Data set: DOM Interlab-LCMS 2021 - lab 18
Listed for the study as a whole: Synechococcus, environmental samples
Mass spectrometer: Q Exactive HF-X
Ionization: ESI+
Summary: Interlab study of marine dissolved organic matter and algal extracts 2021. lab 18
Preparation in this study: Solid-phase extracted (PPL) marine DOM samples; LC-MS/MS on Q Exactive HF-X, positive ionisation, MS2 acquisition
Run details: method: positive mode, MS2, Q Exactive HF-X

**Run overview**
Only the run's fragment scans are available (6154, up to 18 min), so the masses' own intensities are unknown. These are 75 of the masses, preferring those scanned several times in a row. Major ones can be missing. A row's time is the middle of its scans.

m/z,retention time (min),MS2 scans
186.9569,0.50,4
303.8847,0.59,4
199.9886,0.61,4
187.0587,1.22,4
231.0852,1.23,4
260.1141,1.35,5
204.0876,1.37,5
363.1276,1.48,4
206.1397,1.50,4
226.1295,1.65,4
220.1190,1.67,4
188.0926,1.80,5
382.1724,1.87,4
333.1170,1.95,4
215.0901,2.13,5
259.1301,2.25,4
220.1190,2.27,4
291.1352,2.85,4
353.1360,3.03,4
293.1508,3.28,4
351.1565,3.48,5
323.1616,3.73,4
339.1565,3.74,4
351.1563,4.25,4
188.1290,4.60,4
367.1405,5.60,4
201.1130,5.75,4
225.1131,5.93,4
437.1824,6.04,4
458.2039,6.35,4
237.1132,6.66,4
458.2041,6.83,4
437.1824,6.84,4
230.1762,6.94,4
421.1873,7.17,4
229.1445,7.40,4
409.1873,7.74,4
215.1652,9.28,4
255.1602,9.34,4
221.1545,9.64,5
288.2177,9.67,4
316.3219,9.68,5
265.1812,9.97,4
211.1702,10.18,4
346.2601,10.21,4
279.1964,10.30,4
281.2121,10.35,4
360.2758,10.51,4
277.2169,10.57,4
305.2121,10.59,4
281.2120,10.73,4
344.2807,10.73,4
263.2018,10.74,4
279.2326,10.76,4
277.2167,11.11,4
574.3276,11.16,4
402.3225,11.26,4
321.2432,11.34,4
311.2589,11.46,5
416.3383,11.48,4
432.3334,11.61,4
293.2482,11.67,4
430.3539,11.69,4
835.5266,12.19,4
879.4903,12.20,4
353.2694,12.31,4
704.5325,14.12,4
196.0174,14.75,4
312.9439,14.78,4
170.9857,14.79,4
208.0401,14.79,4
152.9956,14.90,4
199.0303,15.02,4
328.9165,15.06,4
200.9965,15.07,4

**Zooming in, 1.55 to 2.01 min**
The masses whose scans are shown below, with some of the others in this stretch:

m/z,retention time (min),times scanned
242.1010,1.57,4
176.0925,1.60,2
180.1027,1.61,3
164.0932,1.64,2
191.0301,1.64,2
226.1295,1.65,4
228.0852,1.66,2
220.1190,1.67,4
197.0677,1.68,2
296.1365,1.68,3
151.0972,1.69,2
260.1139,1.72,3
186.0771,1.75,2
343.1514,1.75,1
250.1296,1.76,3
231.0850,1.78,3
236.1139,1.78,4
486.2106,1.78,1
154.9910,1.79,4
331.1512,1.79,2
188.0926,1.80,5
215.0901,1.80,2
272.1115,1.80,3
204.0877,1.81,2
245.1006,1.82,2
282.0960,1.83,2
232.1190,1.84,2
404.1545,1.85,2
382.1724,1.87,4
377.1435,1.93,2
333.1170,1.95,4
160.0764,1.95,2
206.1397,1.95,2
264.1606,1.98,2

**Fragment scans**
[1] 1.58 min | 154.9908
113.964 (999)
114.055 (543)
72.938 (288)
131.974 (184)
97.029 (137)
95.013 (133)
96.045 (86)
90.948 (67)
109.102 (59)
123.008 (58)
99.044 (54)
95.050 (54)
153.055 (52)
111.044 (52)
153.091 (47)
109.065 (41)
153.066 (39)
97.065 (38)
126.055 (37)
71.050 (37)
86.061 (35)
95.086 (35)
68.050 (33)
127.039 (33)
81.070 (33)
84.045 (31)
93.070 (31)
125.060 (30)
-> Reads as iron adduct ion (FeC4H7N2O+).

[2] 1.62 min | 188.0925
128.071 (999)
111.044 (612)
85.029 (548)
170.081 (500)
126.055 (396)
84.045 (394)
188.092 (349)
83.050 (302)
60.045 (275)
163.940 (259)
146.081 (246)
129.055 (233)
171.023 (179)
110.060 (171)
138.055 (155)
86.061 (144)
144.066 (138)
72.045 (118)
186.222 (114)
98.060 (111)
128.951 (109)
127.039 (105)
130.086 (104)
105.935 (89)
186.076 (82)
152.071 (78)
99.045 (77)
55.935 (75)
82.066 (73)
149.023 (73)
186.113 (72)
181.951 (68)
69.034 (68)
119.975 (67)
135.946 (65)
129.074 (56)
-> Ion formula C8H14NO4+; adduct and structure open. May be an in-source fragment.
Peaks:
- 188.092 = precursor
- 170.081 = C8H12NO3+
- 152.071 = C8H10NO2+
- 146.081 = C6H12NO3+
- 144.066 = C6H10NO3+
- 138.055 = C7H8NO2+
- 130.086 = C6H12NO2+
- 129.055 = C6H9O3+
- 128.071 = C6H10NO2+
- 127.039 = C6H7O3+
- 126.055 = C6H8NO2+
- 111.044 = C6H7O2+
- 110.060 = C6H8NO+
- 99.045 = C5H7O2+
- 98.060 = C5H8NO+
- 86.061 = C4H8NO+
- 85.029 = C4H5O2+
- 84.045 = C4H6NO+
- 83.050 = C5H7O+
- 82.066 = C5H8N+
- 72.045 = C3H6NO+
- 69.034 = C4H5O+
- 60.045 = C2H6NO+

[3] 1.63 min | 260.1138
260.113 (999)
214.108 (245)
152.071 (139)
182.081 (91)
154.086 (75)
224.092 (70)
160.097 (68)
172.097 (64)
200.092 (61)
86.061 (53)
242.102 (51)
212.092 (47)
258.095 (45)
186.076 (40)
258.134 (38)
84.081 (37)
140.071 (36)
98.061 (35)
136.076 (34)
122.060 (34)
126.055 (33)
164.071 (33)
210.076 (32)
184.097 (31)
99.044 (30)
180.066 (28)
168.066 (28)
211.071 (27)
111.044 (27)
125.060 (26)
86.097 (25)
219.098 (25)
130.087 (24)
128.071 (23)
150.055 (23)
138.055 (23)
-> C11H18NO6+; most likely C11H17NO6 as [M+H]+. No structure assigned. Class: Carboxylic acids and derivatives.
Peaks:
- 260.113 = precursor
- 242.102 = C11H16NO5+
- 224.092 = C11H14NO4+
- 214.108 = C10H16NO4+
- 212.092 = C10H14NO4+
- 210.076 = C10H12NO4+
- 200.092 = C9H14NO4+
- 186.076 = C8H12NO4+
- 184.097 = C9H14NO3+
- 182.081 = C9H12NO3+
- 180.066 = C9H10NO3+
- 172.097 = C8H14NO3+
- 168.066 = C8H10NO3+
- 164.071 = C9H10NO2+
- 160.097 = C7H14NO3+
- 154.086 = C8H12NO2+
- 152.071 = C8H10NO2+
- 150.055 = C8H8NO2+
- 140.071 = C7H10NO2+
- 138.055 = C7H8NO2+
- 136.076 = C8H10NO+
- 130.087 = C6H12NO2+
- 128.071 = C6H10NO2+
- 126.055 = C6H8NO2+
- 125.060 = C7H9O2+
- 122.060 = C7H8NO+
- 111.044 = C6H7O2+
- 99.044 = C5H7O2+
- 98.061 = C5H8NO+
- 86.097 = C5H12N+
- 86.061 = C4H8NO+
- 84.081 = C5H10N+

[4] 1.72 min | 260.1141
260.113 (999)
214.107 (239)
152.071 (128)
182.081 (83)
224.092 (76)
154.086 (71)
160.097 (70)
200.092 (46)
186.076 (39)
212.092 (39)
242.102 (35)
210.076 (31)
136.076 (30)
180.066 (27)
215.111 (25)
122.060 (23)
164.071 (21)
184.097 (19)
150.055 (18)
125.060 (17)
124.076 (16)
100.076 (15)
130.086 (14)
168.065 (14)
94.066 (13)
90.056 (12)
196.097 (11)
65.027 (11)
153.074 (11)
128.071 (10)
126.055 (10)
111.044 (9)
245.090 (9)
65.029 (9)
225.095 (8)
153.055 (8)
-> C11H18NO6+; most likely C11H17NO6 as [M+H]+. No structure assigned.
Peaks:
- 260.113 = precursor
- 242.102 = C11H16NO5+
- 224.092 = C11H14NO4+
- 214.107 = C10H16NO4+
- 212.092 = C10H14NO4+
- 210.076 = C10H12NO4+
- 200.092 = C9H14NO4+
- 196.097 = C10H14NO3+
- 186.076 = C8H12NO4+
- 184.097 = C9H14NO3+
- 182.081 = C9H12NO3+
- 180.066 = C9H10NO3+
- 168.065 = C8H10NO3+
- 164.071 = C9H10NO2+
- 160.097 = C7H14NO3+
- 154.086 = C8H12NO2+
- 152.071 = C8H10NO2+
- 150.055 = C8H8NO2+
- 136.076 = C8H10NO+
- 130.086 = C6H12NO2+
- 128.071 = C6H10NO2+
- 125.060 = C7H9O2+
- 124.076 = C7H10NO+
- 122.060 = C7H8NO+
- 100.076 = C5H10NO+
- 94.066 = C6H8N+
- 90.056 = C3H8NO2+

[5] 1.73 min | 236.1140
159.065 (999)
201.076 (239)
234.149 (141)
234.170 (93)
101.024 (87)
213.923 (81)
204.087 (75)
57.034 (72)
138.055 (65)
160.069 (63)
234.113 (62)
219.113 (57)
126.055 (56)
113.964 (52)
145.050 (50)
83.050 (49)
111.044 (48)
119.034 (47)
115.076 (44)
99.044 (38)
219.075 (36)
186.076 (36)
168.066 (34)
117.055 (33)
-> Ion formula C9H18NO6+; adduct and structure open.
Peaks:
- 204.087 = C8H14NO5+
- 201.076 = C9H13O5+
- 159.065 = C7H11O4+
- 145.050 = C6H9O4+
- 138.055 = C7H8NO2+
- 126.055 = C6H8NO2+
- 119.034 = C4H7O4+
- 115.076 = C6H11O2+
- 111.044 = C6H7O2+
- 101.024 = C4H5O3+
- 83.050 = C5H7O+
- 57.034 = C3H5O+

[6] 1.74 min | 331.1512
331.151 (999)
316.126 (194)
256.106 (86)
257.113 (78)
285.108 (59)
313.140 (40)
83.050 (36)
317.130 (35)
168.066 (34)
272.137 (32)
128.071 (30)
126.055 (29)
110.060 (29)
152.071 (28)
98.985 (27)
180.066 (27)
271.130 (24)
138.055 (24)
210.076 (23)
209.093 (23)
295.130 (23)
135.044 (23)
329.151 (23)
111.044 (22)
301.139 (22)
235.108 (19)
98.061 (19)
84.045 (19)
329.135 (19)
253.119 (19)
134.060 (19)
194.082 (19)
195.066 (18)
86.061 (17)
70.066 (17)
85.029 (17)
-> C14H23N2O7+; most likely C14H22N2O7 as [M+H]+. No structure assigned.
Peaks:
- 331.151 = precursor
- 316.126 = C13H20N2O7+•
- 313.140 = C14H21N2O6+
- 301.139 = C13H21N2O6+
- 295.130 = C14H19N2O5+
- 285.108 = C12H17N2O6+
- 272.137 = C12H20N2O5+•
- 271.130 = C12H19N2O5+
- 257.113 = C11H17N2O5+
- 256.106 = C11H16N2O5+•
- 253.119 = C12H17N2O4+
- 235.108 = C12H15N2O3+
- 210.076 = C10H12NO4+
- 209.093 = C10H13N2O3+
- 195.066 = C10H11O4+
- 194.082 = C10H12NO3+
- 180.066 = C9H10NO3+
- 168.066 = C8H10NO3+
- 152.071 = C8H10NO2+
- 138.055 = C7H8NO2+
- 135.044 = C8H7O2+
- 134.060 = C8H8NO+
- 128.071 = C6H10NO2+
- 126.055 = C6H8NO2+
- 111.044 = C6H7O2+
- 110.060 = C6H8NO+
- 98.061 = C5H8NO+
- 86.061 = C4H8NO+
- 85.029 = C4H5O2+
- 84.045 = C4H6NO+
- 83.050 = C5H7O+
- 70.066 = C4H8N+

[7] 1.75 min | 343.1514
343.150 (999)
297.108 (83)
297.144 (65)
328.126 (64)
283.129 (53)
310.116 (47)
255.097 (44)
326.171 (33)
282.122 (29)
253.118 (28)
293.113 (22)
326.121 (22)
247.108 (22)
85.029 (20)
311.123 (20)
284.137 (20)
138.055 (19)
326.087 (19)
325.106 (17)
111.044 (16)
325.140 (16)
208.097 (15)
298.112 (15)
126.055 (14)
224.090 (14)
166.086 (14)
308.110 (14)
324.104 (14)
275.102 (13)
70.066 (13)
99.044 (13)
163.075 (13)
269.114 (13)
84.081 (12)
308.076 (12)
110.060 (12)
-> C15H23N2O7+; most likely C15H22N2O7 as [M+H]+. No structure assigned.
Peaks:
- 343.150 = precursor
- 328.126 = C14H20N2O7+•
- 325.140 = C15H21N2O6+
- 311.123 = C14H19N2O6+
- 310.116 = C14H18N2O6+•
- 297.144 = C14H21N2O5+
- 297.108 = C13H17N2O6+
- 293.113 = C14H17N2O5+
- 284.137 = C13H20N2O5+•
- 283.129 = C13H19N2O5+
- 282.122 = C13H18N2O5+•
- 275.102 = C14H15N2O4+
- 269.114 = C12H17N2O5+
- 255.097 = C11H15N2O5+
- 253.118 = C12H17N2O4+
- 247.108 = C13H15N2O3+
- 208.097 = C11H14NO3+
- 166.086 = C9H12NO2+
- 163.075 = C10H11O2+
- 138.055 = C7H8NO2+
- 126.055 = C6H8NO2+
- 111.044 = C6H7O2+
- 110.060 = C6H8NO+
- 99.044 = C5H7O2+
- 85.029 = C4H5O2+
- 84.081 = C5H10N+
- 70.066 = C4H8N+

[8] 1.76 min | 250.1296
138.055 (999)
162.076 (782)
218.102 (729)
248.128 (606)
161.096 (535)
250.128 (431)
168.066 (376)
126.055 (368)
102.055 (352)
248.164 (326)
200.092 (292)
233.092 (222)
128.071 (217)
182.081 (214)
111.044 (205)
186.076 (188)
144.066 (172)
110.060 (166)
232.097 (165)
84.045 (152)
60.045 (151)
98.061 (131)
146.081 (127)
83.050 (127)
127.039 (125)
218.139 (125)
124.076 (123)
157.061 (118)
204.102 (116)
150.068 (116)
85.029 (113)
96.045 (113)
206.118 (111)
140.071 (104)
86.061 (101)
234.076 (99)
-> C10H20NO6+; most likely C10H19NO6 as [M+H]+. No structure assigned.
Peaks:
- 250.128 = precursor
- 218.102 = C9H16NO5+
- 200.092 = C9H14NO4+
- 186.076 = C8H12NO4+
- 182.081 = C9H12NO3+
- 168.066 = C8H10NO3+
- 162.076 = C6H12NO4+
- 150.068 = C9H10O2+•
- 146.081 = C6H12NO3+
- 144.066 = C6H10NO3+
- 140.071 = C7H10NO2+
- 138.055 = C7H8NO2+
- 128.071 = C6H10NO2+
- 127.039 = C6H7O3+
- 126.055 = C6H8NO2+
- 124.076 = C7H10NO+
- 111.044 = C6H7O2+
- 110.060 = C6H8NO+
- 102.055 = C4H8NO2+
- 98.061 = C5H8NO+
- 96.045 = C5H6NO+
- 86.061 = C4H8NO+
- 85.029 = C4H5O2+
- 84.045 = C4H6NO+
- 83.050 = C5H7O+
- 60.045 = C2H6NO+

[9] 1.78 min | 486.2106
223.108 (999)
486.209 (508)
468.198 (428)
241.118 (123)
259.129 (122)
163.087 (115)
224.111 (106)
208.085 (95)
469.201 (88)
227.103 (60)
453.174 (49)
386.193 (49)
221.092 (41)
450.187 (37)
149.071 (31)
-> Best ion formula, uncertain: C21H32N3O10+.
Peaks:
- 486.209 = precursor
- 468.198 = C21H30N3O9+
- 386.193 = C17H28N3O7+
- 259.129 = C11H19N2O5+
- 241.118 = C11H17N2O4+
- 227.103 = C10H15N2O4+
- 223.108 = C11H15N2O3+
- 221.092 = C11H13N2O3+
- 163.087 = C9H11N2O+

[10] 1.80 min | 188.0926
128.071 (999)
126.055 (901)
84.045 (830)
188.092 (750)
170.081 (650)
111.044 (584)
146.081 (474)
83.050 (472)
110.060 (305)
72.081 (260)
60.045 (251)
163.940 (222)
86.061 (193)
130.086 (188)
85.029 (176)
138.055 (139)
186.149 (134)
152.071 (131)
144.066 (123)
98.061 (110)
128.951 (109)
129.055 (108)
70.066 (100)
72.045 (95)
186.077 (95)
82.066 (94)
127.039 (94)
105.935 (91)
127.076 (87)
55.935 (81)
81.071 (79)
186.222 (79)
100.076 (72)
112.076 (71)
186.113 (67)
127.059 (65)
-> Ion formula C8H14NO4+; adduct and structure open. May be an in-source fragment.
Peaks:
- 188.092 = precursor
- 170.081 = C8H12NO3+
- 152.071 = C8H10NO2+
- 146.081 = C6H12NO3+
- 144.066 = C6H10NO3+
- 138.055 = C7H8NO2+
- 130.086 = C6H12NO2+
- 129.055 = C6H9O3+
- 128.071 = C6H10NO2+
- 127.076 = C7H11O2+
- 127.039 = C6H7O3+
- 126.055 = C6H8NO2+
- 112.076 = C6H10NO+
- 111.044 = C6H7O2+
- 110.060 = C6H8NO+
- 100.076 = C5H10NO+
- 98.061 = C5H8NO+
- 86.061 = C4H8NO+
- 85.029 = C4H5O2+
- 84.045 = C4H6NO+
- 83.050 = C5H7O+
- 82.066 = C5H8N+
- 81.071 = C6H9+
- 72.081 = C4H10N+
- 72.045 = C3H6NO+
- 70.066 = C4H8N+
- 60.045 = C2H6NO+

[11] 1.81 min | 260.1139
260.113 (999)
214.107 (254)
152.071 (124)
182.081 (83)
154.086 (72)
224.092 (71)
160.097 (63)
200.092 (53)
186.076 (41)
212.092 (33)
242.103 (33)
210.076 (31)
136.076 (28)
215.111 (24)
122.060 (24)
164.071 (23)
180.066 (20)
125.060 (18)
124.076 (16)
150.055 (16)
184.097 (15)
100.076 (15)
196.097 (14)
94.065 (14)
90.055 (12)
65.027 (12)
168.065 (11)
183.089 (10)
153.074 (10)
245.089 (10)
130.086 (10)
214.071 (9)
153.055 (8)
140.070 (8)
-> C11H18NO6+; most likely C11H17NO6 as [M+H]+. No structure assigned.
Peaks:
- 260.113 = precursor
- 242.103 = C11H16NO5+
- 224.092 = C11H14NO4+
- 214.107 = C10H16NO4+
- 212.092 = C10H14NO4+
- 210.076 = C10H12NO4+
- 200.092 = C9H14NO4+
- 196.097 = C10H14NO3+
- 186.076 = C8H12NO4+
- 184.097 = C9H14NO3+
- 182.081 = C9H12NO3+
- 180.066 = C9H10NO3+
- 168.065 = C8H10NO3+
- 164.071 = C9H10NO2+
- 160.097 = C7H14NO3+
- 154.086 = C8H12NO2+
- 152.071 = C8H10NO2+
- 150.055 = C8H8NO2+
- 136.076 = C8H10NO+
- 125.060 = C7H9O2+
- 124.076 = C7H10NO+
- 122.060 = C7H8NO+
- 100.076 = C5H10NO+
- 94.065 = C6H8N+
- 90.055 = C3H8NO2+

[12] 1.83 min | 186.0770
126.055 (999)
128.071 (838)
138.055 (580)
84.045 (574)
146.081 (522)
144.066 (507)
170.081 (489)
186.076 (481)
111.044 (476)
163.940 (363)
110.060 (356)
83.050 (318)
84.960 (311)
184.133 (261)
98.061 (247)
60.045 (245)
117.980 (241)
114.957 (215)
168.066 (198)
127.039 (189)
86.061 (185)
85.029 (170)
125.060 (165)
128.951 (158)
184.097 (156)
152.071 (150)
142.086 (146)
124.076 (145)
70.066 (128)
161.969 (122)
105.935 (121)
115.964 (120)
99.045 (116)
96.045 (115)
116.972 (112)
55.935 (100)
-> Ion formula C8H12NO4+; adduct and structure open.
Peaks:
- 186.076 = precursor
- 168.066 = C8H10NO3+
- 144.066 = C6H10NO3+
- 142.086 = C7H12NO2+
- 138.055 = C7H8NO2+
- 128.071 = C6H10NO2+
- 127.039 = C6H7O3+
- 126.055 = C6H8NO2+
- 125.060 = C7H9O2+
- 124.076 = C7H10NO+
- 111.044 = C6H7O2+
- 110.060 = C6H8NO+
- 99.045 = C5H7O2+
- 98.061 = C5H8NO+
- 96.045 = C5H6NO+
- 86.061 = C4H8NO+
- 85.029 = C4H5O2+
- 84.045 = C4H6NO+
- 83.050 = C5H7O+
- 70.066 = C4H8N+
- 60.045 = C2H6NO+

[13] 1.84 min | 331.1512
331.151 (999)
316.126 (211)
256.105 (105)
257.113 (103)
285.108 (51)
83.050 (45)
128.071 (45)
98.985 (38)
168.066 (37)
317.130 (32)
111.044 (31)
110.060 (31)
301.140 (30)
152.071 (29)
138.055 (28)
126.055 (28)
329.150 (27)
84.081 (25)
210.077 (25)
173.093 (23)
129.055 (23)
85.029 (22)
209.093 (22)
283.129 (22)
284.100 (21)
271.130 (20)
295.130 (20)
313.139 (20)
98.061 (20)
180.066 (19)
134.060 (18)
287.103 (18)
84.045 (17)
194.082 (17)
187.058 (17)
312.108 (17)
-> C14H23N2O7+; most likely C14H22N2O7 as [M+H]+. No structure assigned.
Peaks:
- 331.151 = precursor
- 316.126 = C13H20N2O7+•
- 313.139 = C14H21N2O6+
- 301.140 = C13H21N2O6+
- 295.130 = C14H19N2O5+
- 285.108 = C12H17N2O6+
- 283.129 = C13H19N2O5+
- 271.130 = C12H19N2O5+
- 257.113 = C11H17N2O5+
- 256.105 = C11H16N2O5+•
- 210.077 = C10H12NO4+
- 209.093 = C10H13N2O3+
- 194.082 = C10H12NO3+
- 180.066 = C9H10NO3+
- 173.093 = C7H13N2O3+
- 168.066 = C8H10NO3+
- 152.071 = C8H10NO2+
- 138.055 = C7H8NO2+
- 134.060 = C8H8NO+
- 129.055 = C6H9O3+
- 128.071 = C6H10NO2+
- 126.055 = C6H8NO2+
- 111.044 = C6H7O2+
- 110.060 = C6H8NO+
- 98.061 = C5H8NO+
- 85.029 = C4H5O2+
- 84.081 = C5H10N+
- 84.045 = C4H6NO+
- 83.050 = C5H7O+

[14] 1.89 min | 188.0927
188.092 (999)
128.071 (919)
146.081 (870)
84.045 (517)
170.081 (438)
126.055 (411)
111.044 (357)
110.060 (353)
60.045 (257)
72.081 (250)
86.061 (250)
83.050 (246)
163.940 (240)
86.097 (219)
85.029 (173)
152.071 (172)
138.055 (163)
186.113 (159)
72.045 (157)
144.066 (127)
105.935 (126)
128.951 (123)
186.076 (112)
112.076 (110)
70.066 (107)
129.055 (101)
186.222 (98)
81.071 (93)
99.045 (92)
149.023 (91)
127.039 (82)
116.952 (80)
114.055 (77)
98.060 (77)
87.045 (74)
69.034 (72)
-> Ion formula C8H14NO4+; adduct and structure open. Class: Organooxygen compounds.
Peaks:
- 188.092 = precursor
- 170.081 = C8H12NO3+
- 152.071 = C8H10NO2+
- 146.081 = C6H12NO3+
- 144.066 = C6H10NO3+
- 138.055 = C7H8NO2+
- 129.055 = C6H9O3+
- 128.071 = C6H10NO2+
- 127.039 = C6H7O3+
- 126.055 = C6H8NO2+
- 114.055 = C5H8NO2+
- 112.076 = C6H10NO+
- 111.044 = C6H7O2+
- 110.060 = C6H8NO+
- 99.045 = C5H7O2+
- 98.060 = C5H8NO+
- 87.045 = C4H7O2+
- 86.097 = C5H12N+
- 86.061 = C4H8NO+
- 85.029 = C4H5O2+
- 84.045 = C4H6NO+
- 83.050 = C5H7O+
- 81.071 = C6H9+
- 72.081 = C4H10N+
- 72.045 = C3H6NO+
- 70.066 = C4H8N+
- 69.034 = C4H5O+
- 60.045 = C2H6NO+

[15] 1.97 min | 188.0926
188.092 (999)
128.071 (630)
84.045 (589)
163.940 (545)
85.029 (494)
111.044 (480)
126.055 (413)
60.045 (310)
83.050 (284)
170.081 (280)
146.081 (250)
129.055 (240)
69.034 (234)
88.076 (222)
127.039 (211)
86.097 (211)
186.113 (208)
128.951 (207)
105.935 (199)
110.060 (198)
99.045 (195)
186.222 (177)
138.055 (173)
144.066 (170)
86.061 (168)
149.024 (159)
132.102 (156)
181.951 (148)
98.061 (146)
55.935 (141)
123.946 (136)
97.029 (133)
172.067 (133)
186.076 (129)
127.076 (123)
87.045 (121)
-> Ion formula C8H14NO4+; adduct and structure open.
Peaks:
- 188.092 = precursor
- 170.081 = C8H12NO3+
- 146.081 = C6H12NO3+
- 144.066 = C6H10NO3+
- 138.055 = C7H8NO2+
- 132.102 = C6H14NO2+
- 129.055 = C6H9O3+
- 128.071 = C6H10NO2+
- 127.076 = C7H11O2+
- 127.039 = C6H7O3+
- 126.055 = C6H8NO2+
- 111.044 = C6H7O2+
- 110.060 = C6H8NO+
- 99.045 = C5H7O2+
- 98.061 = C5H8NO+
- 97.029 = C5H5O2+
- 88.076 = C4H10NO+
- 87.045 = C4H7O2+
- 86.097 = C5H12N+
- 86.061 = C4H8NO+
- 85.029 = C4H5O2+
- 84.045 = C4H6NO+
- 83.050 = C5H7O+
- 69.034 = C4H5O+
- 60.045 = C2H6NO+

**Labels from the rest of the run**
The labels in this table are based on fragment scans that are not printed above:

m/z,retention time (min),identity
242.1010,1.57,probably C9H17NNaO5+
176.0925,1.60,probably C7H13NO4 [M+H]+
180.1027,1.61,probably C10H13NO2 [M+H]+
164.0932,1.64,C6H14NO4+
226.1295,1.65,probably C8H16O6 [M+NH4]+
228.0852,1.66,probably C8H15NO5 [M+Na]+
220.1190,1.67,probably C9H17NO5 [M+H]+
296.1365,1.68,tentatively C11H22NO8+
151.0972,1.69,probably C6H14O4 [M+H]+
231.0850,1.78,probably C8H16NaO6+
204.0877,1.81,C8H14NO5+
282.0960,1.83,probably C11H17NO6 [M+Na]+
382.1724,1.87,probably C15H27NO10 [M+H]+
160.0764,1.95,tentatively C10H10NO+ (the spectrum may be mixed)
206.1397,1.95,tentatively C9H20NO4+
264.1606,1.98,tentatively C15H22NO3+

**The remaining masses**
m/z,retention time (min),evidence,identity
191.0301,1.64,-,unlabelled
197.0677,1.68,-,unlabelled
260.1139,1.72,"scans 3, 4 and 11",probably C11H17NO6 [M+H]+
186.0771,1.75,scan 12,C8H12NO4+
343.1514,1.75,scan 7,probably C15H22N2O7 [M+H]+
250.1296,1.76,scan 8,"probably C10H19NO6 [M+H]+, in a PEG-type series, so probably a contaminant"
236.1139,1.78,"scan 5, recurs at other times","C9H18NO6+ (perhaps background, or a peak's tail)"
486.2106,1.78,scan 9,tentatively C21H32N3O10+
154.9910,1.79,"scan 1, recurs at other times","probably an iron adduct ion (perhaps background, or a peak's tail)"
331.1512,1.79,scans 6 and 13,probably C14H22N2O7 [M+H]+
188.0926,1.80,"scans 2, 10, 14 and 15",C8H14NO4+
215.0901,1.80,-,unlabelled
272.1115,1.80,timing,"probably [M+Na]+ of the molecule that gives 250.1296 (C10H19NO6), in a PEG-type series, so probably a contaminant"
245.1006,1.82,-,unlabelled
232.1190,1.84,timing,"probably [M+H-H2O]+ of the molecule that gives 250.1296 (C10H19NO6), in a PEG-type series, so probably a contaminant"
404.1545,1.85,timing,probably [M+Na]+ of the molecule that gives 382.1724 (C15H27NO10)
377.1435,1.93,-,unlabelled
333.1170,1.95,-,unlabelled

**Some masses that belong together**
- At 1.76 min, 3 masses probably come from one molecule, C10H19NO6, in a PEG-type series, so probably a contaminant: 250.1296 [M+H]+, 272.1115 [M+Na]+ and 232.1190 [M+H-H2O]+.
- At 1.87 min, 2 masses probably come from one molecule, C15H27NO10: 382.1724 [M+H]+ and 404.1545 [M+Na]+.